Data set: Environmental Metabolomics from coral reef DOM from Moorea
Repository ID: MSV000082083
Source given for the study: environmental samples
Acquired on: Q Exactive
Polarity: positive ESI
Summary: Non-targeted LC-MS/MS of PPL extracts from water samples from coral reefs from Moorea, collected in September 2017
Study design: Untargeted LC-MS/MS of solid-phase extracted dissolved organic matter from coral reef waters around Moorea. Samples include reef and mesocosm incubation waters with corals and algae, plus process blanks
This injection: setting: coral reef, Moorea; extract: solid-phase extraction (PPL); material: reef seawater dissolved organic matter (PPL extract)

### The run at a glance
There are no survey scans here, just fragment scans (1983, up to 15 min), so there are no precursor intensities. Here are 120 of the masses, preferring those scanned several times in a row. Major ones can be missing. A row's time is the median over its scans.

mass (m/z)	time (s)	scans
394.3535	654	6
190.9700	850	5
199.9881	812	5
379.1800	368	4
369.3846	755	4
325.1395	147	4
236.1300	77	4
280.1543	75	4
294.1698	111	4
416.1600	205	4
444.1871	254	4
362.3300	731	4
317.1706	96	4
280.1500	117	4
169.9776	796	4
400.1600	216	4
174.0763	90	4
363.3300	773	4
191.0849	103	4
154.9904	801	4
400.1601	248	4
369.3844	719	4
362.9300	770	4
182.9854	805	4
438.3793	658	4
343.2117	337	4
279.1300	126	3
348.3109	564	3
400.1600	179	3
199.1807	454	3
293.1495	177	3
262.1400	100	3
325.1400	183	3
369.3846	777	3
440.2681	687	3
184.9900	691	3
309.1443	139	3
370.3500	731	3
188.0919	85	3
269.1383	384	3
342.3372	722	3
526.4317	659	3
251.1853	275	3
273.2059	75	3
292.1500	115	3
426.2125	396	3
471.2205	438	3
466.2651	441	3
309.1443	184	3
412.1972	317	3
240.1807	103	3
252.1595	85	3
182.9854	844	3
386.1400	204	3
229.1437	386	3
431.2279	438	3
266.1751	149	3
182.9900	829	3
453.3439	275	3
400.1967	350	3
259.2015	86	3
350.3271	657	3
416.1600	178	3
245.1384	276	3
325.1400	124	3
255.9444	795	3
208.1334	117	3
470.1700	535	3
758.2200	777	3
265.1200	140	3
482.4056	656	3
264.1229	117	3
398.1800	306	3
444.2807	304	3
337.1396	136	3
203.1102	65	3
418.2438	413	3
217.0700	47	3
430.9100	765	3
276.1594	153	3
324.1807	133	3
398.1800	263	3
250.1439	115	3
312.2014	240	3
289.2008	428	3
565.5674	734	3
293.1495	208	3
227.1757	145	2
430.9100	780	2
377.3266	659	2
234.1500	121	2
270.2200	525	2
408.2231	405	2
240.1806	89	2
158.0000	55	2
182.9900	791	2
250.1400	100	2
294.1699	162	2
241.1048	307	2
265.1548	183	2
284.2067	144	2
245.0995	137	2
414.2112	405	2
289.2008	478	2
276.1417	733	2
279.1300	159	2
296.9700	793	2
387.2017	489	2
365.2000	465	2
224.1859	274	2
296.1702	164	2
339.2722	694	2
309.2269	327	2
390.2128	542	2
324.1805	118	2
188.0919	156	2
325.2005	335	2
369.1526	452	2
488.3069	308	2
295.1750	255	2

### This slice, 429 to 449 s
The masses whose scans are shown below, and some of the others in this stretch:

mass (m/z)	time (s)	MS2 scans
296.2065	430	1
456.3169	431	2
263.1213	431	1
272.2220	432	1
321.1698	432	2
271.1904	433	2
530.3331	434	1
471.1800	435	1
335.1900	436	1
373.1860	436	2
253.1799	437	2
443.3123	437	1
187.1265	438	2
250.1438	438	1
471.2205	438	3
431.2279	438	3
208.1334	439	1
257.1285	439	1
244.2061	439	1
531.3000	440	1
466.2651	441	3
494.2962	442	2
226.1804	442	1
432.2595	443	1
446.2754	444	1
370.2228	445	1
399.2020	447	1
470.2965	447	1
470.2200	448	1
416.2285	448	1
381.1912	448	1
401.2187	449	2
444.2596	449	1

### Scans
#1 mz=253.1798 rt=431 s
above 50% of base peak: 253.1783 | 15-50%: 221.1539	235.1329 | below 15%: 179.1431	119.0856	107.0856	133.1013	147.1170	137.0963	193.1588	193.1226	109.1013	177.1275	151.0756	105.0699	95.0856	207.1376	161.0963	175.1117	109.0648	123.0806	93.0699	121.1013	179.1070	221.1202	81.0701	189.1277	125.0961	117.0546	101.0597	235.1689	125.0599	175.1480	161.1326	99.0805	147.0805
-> Losses from the precursor: H2O to 235.1689, CH4O to 221.1539, C2H6O to 207.1376, C2H4O2 to 193.1588. Small ions: 161.1326 C12H17+, 151.0756 C9H11O2+, 147.1170 C11H15+, 137.0963 C9H13O+, 133.1013 C10H13+, 125.0961 C8H13O+, 125.0599 C7H9O2+, 123.0806 C8H11O+, 121.1013 C9H13+, 119.0856 C9H11+, 117.0546 C5H9O3+, 109.1013 C8H13+, 109.0648 C7H9O+, 107.0856 C8H11+, 105.0699 C8H9+, 101.0597 C5H9O2+, 99.0805 C6H11O+, 95.0856 C7H11+, 93.0699 C7H9+, 81.0701 C6H9+. No formula scored well. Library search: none.

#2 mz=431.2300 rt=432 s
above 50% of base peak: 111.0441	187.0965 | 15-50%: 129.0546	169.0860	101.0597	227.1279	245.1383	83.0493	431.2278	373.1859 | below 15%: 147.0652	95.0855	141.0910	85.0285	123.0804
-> Small ions: 169.0860 C9H13O3+, 147.0652 C6H11O4+, 141.0910 C8H13O2+, 129.0546 C6H9O3+, 111.0441 C6H7O2+, 101.0597 C5H9O2+, 95.0855 C7H11+, 83.0493 C5H7O+. Ranked ion formulas (unconfirmed): C22H31N4O5+, score 0.11. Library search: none.

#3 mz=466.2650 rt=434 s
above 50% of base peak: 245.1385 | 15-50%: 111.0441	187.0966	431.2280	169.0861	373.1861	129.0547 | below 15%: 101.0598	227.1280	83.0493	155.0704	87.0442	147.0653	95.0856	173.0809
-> C21H40NO10+; most likely C21H36O10 as [M+NH4]+. No structure assigned. Estimated probability 0.95.
Peaks: m/z 431.2280 C21H35O9+ (H2O + NH3 lost); m/z 373.1861 C18H29O8+; m/z 245.1385 C12H21O5+; m/z 227.1280 C12H19O4+; m/z 187.0966 C9H15O4+; m/z 169.0861 C9H13O3+; m/z 155.0704 C8H11O3+; m/z 129.0547 C6H9O3+; m/z 111.0441 C6H7O2+; m/z 101.0598 C5H9O2+; m/z 83.0493 C5H7O+

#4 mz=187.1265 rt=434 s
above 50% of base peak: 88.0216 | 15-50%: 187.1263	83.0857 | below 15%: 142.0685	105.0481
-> Likely 3-cyclohexyl-1,1-dimethylthiourea, CN(C)C(=S)NC1CCCCC1 (C9H18N2S, [M+H]+). Estimated probability 0.76.
Ranked candidates for C9H18N2S [M+H]+: 3-cyclohexyl-1,1-dimethylthiourea, CN(C)C(=S)NC1CCCCC1 (0.76); not listed (0.24)
Peaks: m/z 187.1263 precursor; m/z 142.0685 C7H12NS+ (C2H7N lost); m/z 105.0481 C3H9N2S+ (C6H10 lost); m/z 88.0216 C3H6NS+ (C6H13N lost); m/z 83.0857 C6H11+ from *C1CCCCC1

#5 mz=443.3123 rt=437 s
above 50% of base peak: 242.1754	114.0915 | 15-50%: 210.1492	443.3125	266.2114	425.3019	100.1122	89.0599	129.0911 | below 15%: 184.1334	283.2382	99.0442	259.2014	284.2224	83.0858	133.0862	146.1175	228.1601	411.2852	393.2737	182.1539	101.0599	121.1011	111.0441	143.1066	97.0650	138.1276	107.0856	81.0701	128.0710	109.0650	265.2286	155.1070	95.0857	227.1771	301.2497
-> Tentative composition C23H43N2O6+. Estimated probability 0.81.
Ranked candidates for C23H42N2O6 [M+H]+: COC(=O)CCCCCCCC(=O)NCC(C)NC(=O)CCCCCCCC(=O)OC (0.09); CC(CCC(C)C(=O)NCCCCCC(=O)O)CC(C)C(=O)NCCCCCC(=O)O (0.05); not listed (0.86)
Peaks: m/z 443.3125 precursor; m/z 425.3019 C23H41N2O5+ (H2O lost); m/z 411.2852 C22H39N2O5+ (CH4O lost); m/z 284.2224 C16H30NO3+; m/z 283.2382 C16H31N2O2+; m/z 266.2114 C16H28NO2+; m/z 265.2286 C16H29N2O+; m/z 259.2014 C13H27N2O3+; m/z 242.1754 C13H24NO3+; m/z 228.1601 C12H22NO3+; m/z 210.1492 C12H20NO2+; m/z 184.1334 C10H18NO2+; m/z 182.1539 C11H20NO+; m/z 155.1070 C9H15O2+; m/z 146.1175 C7H16NO2+; m/z 143.1066 C8H15O2+; m/z 138.1276 C9H16N+; m/z 129.0911 C7H13O2+; m/z 128.0710 C6H10NO2+; m/z 121.1011 C9H13+; m/z 114.0915 C6H12NO+; m/z 111.0441 C6H7O2+; m/z 109.0650 C7H9O+; m/z 107.0856 C8H11+; m/z 101.0599 C5H9O2+; m/z 100.1122 C6H14N+; m/z 99.0442 C5H7O2+; m/z 97.0650 C6H9O+; m/z 83.0858 C6H11+; m/z 81.0701 C6H9+

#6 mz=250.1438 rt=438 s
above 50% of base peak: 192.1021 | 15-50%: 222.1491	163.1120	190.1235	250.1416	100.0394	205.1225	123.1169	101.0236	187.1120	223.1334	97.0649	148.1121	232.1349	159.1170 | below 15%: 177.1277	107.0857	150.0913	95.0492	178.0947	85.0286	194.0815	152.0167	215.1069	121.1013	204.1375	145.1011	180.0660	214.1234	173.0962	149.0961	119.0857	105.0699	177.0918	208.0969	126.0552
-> Ion formula C14H20NO3+; adduct and structure open. Estimated probability 1.00.
Peaks: m/z 250.1416 precursor; m/z 223.1334 C13H19O3+ (HCN lost); m/z 222.1491 C13H20NO2+ (CO lost); m/z 215.1069 C14H15O2+ (H2O + NH3 lost); m/z 214.1234 C14H16NO+ (2 H2O lost); m/z 208.0969 C11H14NO3+ (C3H6 lost); m/z 205.1225 C13H17O2+ (CH3NO lost); m/z 204.1375 C13H18NO+ (CH2O2 lost); m/z 194.0815 C10H12NO3+ (C4H8 lost); m/z 192.1021 C11H14NO2+ (C3H6O lost); m/z 190.1235 C12H16NO+ (C2H4O2 lost); m/z 187.1120 C13H15O+ (CH5NO2 lost); m/z 180.0660 C9H10NO3+ (C5H10 lost); m/z 177.1277 C12H17O+ (C2H3NO2 lost); m/z 177.0918 C11H13O2+ (C3H7NO lost); m/z 173.0962 C12H13O+ (C2H7NO2 lost); m/z 163.1120 C11H15O+ (C3H5NO2 lost); m/z 159.1170 C12H15+ (C2H5NO3 lost); m/z 150.0913 C9H12NO+; m/z 149.0961 C10H13O+; m/z 148.1121 C10H14N+; m/z 145.1011 C11H13+; m/z 126.0552 C6H8NO2+; m/z 123.1169 C9H15+; m/z 121.1013 C9H13+; m/z 119.0857 C9H11+; m/z 107.0857 C8H11+; m/z 105.0699 C8H9+; m/z 101.0236 C4H5O3+; m/z 100.0394 C4H6NO2+; m/z 97.0649 C6H9O+; m/z 95.0492 C6H7O+; m/z 85.0286 C4H5O2+

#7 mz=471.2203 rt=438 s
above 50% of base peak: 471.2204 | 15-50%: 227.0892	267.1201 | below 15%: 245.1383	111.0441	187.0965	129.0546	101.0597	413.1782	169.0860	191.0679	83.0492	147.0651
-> Elutes with scan 3, and the two masses fit one molecule, C21H36O10, as [M+NH4]+ there and [M+Na]+ here. The ion is then C21H36NaO10+.
Peaks: m/z 471.2204 precursor; m/z 413.1782 C18H30NaO9+ (C3H6O lost); m/z 267.1201 C12H20NaO5+; m/z 245.1383 C12H21O5+; m/z 227.0892 C9H16NaO5+; m/z 187.0965 C9H15O4+; m/z 169.0860 C9H13O3+; m/z 129.0546 C6H9O3+; m/z 111.0441 C6H7O2+; m/z 101.0597 C5H9O2+

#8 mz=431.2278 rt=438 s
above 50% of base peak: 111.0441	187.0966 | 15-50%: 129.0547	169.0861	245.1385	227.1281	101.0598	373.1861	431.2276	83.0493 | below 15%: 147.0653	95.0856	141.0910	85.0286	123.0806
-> Elutes with scan 3, and the two masses fit one molecule, C21H36O10, as [M+NH4]+ there and [M+H-H2O]+ here. The ion is then C21H35O9+.
Peaks: m/z 431.2276 precursor; m/z 373.1861 C18H29O8+ (C3H6O lost); m/z 245.1385 C12H21O5+; m/z 227.1281 C12H19O4+; m/z 187.0966 C9H15O4+; m/z 169.0861 C9H13O3+; m/z 147.0653 C6H11O4+; m/z 141.0910 C8H13O2+; m/z 129.0547 C6H9O3+; m/z 123.0806 C8H11O+; m/z 111.0441 C6H7O2+; m/z 101.0598 C5H9O2+; m/z 95.0856 C7H11+; m/z 85.0286 C4H5O2+; m/z 83.0493 C5H7O+

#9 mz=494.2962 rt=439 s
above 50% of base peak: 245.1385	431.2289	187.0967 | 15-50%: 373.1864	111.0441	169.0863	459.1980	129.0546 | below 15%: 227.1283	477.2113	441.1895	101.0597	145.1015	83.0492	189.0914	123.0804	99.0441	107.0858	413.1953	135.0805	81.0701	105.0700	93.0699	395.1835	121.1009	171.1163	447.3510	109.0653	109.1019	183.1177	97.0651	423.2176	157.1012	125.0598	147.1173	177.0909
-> C23H44NO10+; most likely C23H40O10 as [M+NH4]+. No structure assigned. Estimated probability 0.89.
Peaks: m/z 431.2289 C21H35O9+; m/z 245.1385 C12H21O5+; m/z 227.1283 C12H19O4+; m/z 189.0914 C12H13O2+; m/z 187.0967 C9H15O4+; m/z 183.1177 C14H15+; m/z 177.0909 C11H13O2+; m/z 171.1163 C13H15+; m/z 169.0863 C9H13O3+; m/z 157.1012 C12H13+; m/z 147.1173 C11H15+; m/z 145.1015 C11H13+; m/z 135.0805 C9H11O+; m/z 129.0546 C6H9O3+; m/z 125.0598 C7H9O2+; m/z 123.0804 C8H11O+; m/z 121.1009 C9H13+; m/z 111.0441 C6H7O2+; m/z 109.1019 C8H13+; m/z 109.0653 C7H9O+; m/z 107.0858 C8H11+; m/z 105.0700 C8H9+; m/z 101.0597 C5H9O2+; m/z 99.0441 C5H7O2+; m/z 97.0651 C6H9O+; m/z 93.0699 C7H9+; m/z 83.0492 C5H7O+; m/z 81.0701 C6H9+

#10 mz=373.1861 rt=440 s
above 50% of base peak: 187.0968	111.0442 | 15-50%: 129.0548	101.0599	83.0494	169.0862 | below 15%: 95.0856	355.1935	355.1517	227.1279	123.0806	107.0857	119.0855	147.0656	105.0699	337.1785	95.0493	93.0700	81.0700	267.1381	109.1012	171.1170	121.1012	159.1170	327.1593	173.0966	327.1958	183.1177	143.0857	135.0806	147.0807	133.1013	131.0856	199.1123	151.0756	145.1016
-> Ion formula C18H29O8+; adduct and structure open. Estimated probability 0.96.
Peaks: m/z 227.1279 C12H19O4+; m/z 199.1123 C14H15O+; m/z 187.0968 C9H15O4+; m/z 183.1177 C14H15+; m/z 173.0966 C12H13O+; m/z 171.1170 C13H15+; m/z 169.0862 C9H13O3+; m/z 159.1170 C12H15+; m/z 151.0756 C9H11O2+; m/z 147.0807 C10H11O+; m/z 147.0656 C6H11O4+; m/z 145.1016 C11H13+; m/z 143.0857 C11H11+; m/z 135.0806 C9H11O+; m/z 133.1013 C10H13+; m/z 131.0856 C10H11+; m/z 129.0548 C6H9O3+; m/z 123.0806 C8H11O+; m/z 121.1012 C9H13+; m/z 119.0855 C9H11+; m/z 111.0442 C6H7O2+; m/z 109.1012 C8H13+; m/z 107.0857 C8H11+; m/z 105.0699 C8H9+; m/z 101.0599 C5H9O2+; m/z 95.0856 C7H11+; m/z 95.0493 C6H7O+; m/z 93.0700 C7H9+; m/z 83.0494 C5H7O+; m/z 81.0700 C6H9+

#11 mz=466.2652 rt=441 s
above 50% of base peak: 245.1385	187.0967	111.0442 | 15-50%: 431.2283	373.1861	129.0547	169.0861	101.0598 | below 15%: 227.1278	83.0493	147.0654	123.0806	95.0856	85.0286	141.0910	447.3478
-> C21H40NO10+; most likely C21H36O10 as [M+NH4]+. No structure assigned. Estimated probability 0.95.
Peaks: m/z 431.2283 C21H35O9+ (H2O + NH3 lost); m/z 373.1861 C18H29O8+; m/z 245.1385 C12H21O5+; m/z 227.1278 C12H19O4+; m/z 187.0967 C9H15O4+; m/z 169.0861 C9H13O3+; m/z 147.0654 C6H11O4+; m/z 129.0547 C6H9O3+; m/z 111.0442 C6H7O2+; m/z 101.0598 C5H9O2+; m/z 83.0493 C5H7O+

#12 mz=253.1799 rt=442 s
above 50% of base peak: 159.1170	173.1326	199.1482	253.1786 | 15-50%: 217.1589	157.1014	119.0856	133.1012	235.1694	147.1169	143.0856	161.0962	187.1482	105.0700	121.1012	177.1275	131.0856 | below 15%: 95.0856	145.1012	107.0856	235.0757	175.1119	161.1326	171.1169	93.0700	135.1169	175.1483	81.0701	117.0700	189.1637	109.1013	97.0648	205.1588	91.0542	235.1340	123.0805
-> C15H25O3+; most likely C15H24O3 as [M+H]+. No structure assigned. Estimated probability 0.84.
Peaks: m/z 253.1786 precursor; m/z 235.1694 C15H23O2+ (H2O lost); m/z 217.1589 C15H21O+ (2 H2O lost); m/z 205.1588 C14H21O+ (CH4O2 lost); m/z 199.1482 C15H19+ (3 H2O lost); m/z 189.1637 C14H21+ (CH2O2 + H2O lost); m/z 187.1482 C14H19+; m/z 177.1275 C12H17O+ (C3H8O2 lost); m/z 175.1483 C13H19+ (C2H6O3 lost); m/z 175.1119 C12H15O+; m/z 173.1326 C13H17+; m/z 171.1169 C13H15+; m/z 161.1326 C12H17+ (C3H8O3 lost); m/z 159.1170 C12H15+; m/z 157.1014 C12H13+; m/z 147.1169 C11H15+; m/z 135.1169 C10H15+; m/z 133.1012 C10H13+; m/z 131.0856 C10H11+; m/z 123.0805 C8H11O+; m/z 121.1012 C9H13+; m/z 119.0856 C9H11+; m/z 117.0700 C9H9+; m/z 109.1013 C8H13+; m/z 107.0856 C8H11+; m/z 105.0700 C8H9+; m/z 97.0648 C6H9O+; m/z 95.0856 C7H11+; m/z 93.0700 C7H9+; m/z 91.0542 C7H7+; m/z 81.0701 C6H9+

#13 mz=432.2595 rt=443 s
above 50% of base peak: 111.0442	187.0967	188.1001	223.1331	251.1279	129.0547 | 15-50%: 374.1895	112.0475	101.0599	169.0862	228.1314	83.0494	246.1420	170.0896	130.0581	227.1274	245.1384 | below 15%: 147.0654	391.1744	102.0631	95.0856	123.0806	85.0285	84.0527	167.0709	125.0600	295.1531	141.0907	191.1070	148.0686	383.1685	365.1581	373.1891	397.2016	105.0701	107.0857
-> Tentative composition C21H38NO8+. Estimated probability 0.57.
Peaks: m/z 245.1384 C12H21O5+; m/z 227.1274 C12H19O4+; m/z 223.1331 C13H19O3+; m/z 191.1070 C12H15O2+; m/z 187.0967 C9H15O4+; m/z 169.0862 C9H13O3+; m/z 167.0709 C9H11O3+; m/z 147.0654 C6H11O4+; m/z 141.0907 C8H13O2+; m/z 129.0547 C6H9O3+; m/z 125.0600 C7H9O2+; m/z 123.0806 C8H11O+; m/z 111.0442 C6H7O2+; m/z 107.0857 C8H11+; m/z 105.0701 C8H9+; m/z 101.0599 C5H9O2+; m/z 95.0856 C7H11+; m/z 85.0285 C4H5O2+; m/z 83.0494 C5H7O+

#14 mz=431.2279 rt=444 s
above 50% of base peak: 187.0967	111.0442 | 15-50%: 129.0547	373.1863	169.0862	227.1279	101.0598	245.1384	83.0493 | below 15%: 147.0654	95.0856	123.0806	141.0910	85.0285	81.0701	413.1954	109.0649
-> Elutes with scan 3, and together they fit one molecule, C21H36O10, as [M+NH4]+ there and [M+H-H2O]+ here. So this ion is probably C21H35O9+.
Peaks: m/z 373.1863 C18H29O8+ (C3H6O lost); m/z 245.1384 C12H21O5+; m/z 227.1279 C12H19O4+; m/z 187.0967 C9H15O4+; m/z 169.0862 C9H13O3+; m/z 147.0654 C6H11O4+; m/z 129.0547 C6H9O3+; m/z 123.0806 C8H11O+; m/z 111.0442 C6H7O2+; m/z 101.0598 C5H9O2+; m/z 95.0856 C7H11+; m/z 83.0493 C5H7O+

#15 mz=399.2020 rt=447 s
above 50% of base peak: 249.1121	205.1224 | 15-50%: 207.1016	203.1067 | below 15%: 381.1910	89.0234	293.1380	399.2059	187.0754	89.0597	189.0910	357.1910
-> Tentative composition C20H31O8+. Another ion of the same compound would help confirm this. Estimated probability 0.90.
Peaks: m/z 399.2059 precursor; m/z 381.1910 C20H29O7+ (H2O lost); m/z 293.1380 C16H21O5+; m/z 249.1121 C14H17O4+; m/z 207.1016 C12H15O3+; m/z 205.1224 C13H17O2+; m/z 203.1067 C13H15O2+; m/z 89.0234 C3H5O3+

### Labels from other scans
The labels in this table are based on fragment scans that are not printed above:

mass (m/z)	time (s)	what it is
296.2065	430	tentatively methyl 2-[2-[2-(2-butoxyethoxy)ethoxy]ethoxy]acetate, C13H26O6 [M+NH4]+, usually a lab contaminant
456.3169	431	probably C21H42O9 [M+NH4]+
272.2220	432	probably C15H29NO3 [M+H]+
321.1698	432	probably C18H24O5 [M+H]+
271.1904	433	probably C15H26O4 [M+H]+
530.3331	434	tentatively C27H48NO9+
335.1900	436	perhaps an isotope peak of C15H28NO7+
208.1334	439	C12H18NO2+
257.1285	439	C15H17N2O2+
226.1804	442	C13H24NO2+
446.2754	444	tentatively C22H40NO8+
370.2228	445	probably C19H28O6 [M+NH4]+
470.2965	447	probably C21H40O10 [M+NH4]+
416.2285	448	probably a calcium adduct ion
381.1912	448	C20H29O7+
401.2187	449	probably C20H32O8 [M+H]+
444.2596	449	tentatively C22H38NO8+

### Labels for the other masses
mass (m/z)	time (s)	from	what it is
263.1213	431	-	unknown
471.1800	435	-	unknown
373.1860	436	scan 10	C18H29O8+
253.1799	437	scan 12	probably C15H24O3 [M+H]+
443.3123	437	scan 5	tentatively C23H43N2O6+
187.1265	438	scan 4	likely 3-cyclohexyl-1,1-dimethylthiourea, C9H18N2S [M+H]+
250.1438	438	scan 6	C14H20NO3+
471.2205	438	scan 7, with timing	probably [M+Na]+ of the molecule that gives 466.2651 (C21H36O10)
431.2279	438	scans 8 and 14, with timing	probably [M+H-H2O]+ of the molecule that gives 466.2651 (C21H36O10)
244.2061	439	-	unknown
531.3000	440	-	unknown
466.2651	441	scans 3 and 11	probably C21H36O10 [M+NH4]+
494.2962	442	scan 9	probably C23H40O10 [M+NH4]+
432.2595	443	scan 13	tentatively C21H38NO8+
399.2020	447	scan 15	tentatively C20H31O8+
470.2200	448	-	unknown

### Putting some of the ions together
- At 441 s, 3 masses probably come from one molecule, C21H36O10: 466.2651 [M+NH4]+, 471.2205 [M+Na]+ and 431.2279 [M+H-H2O]+.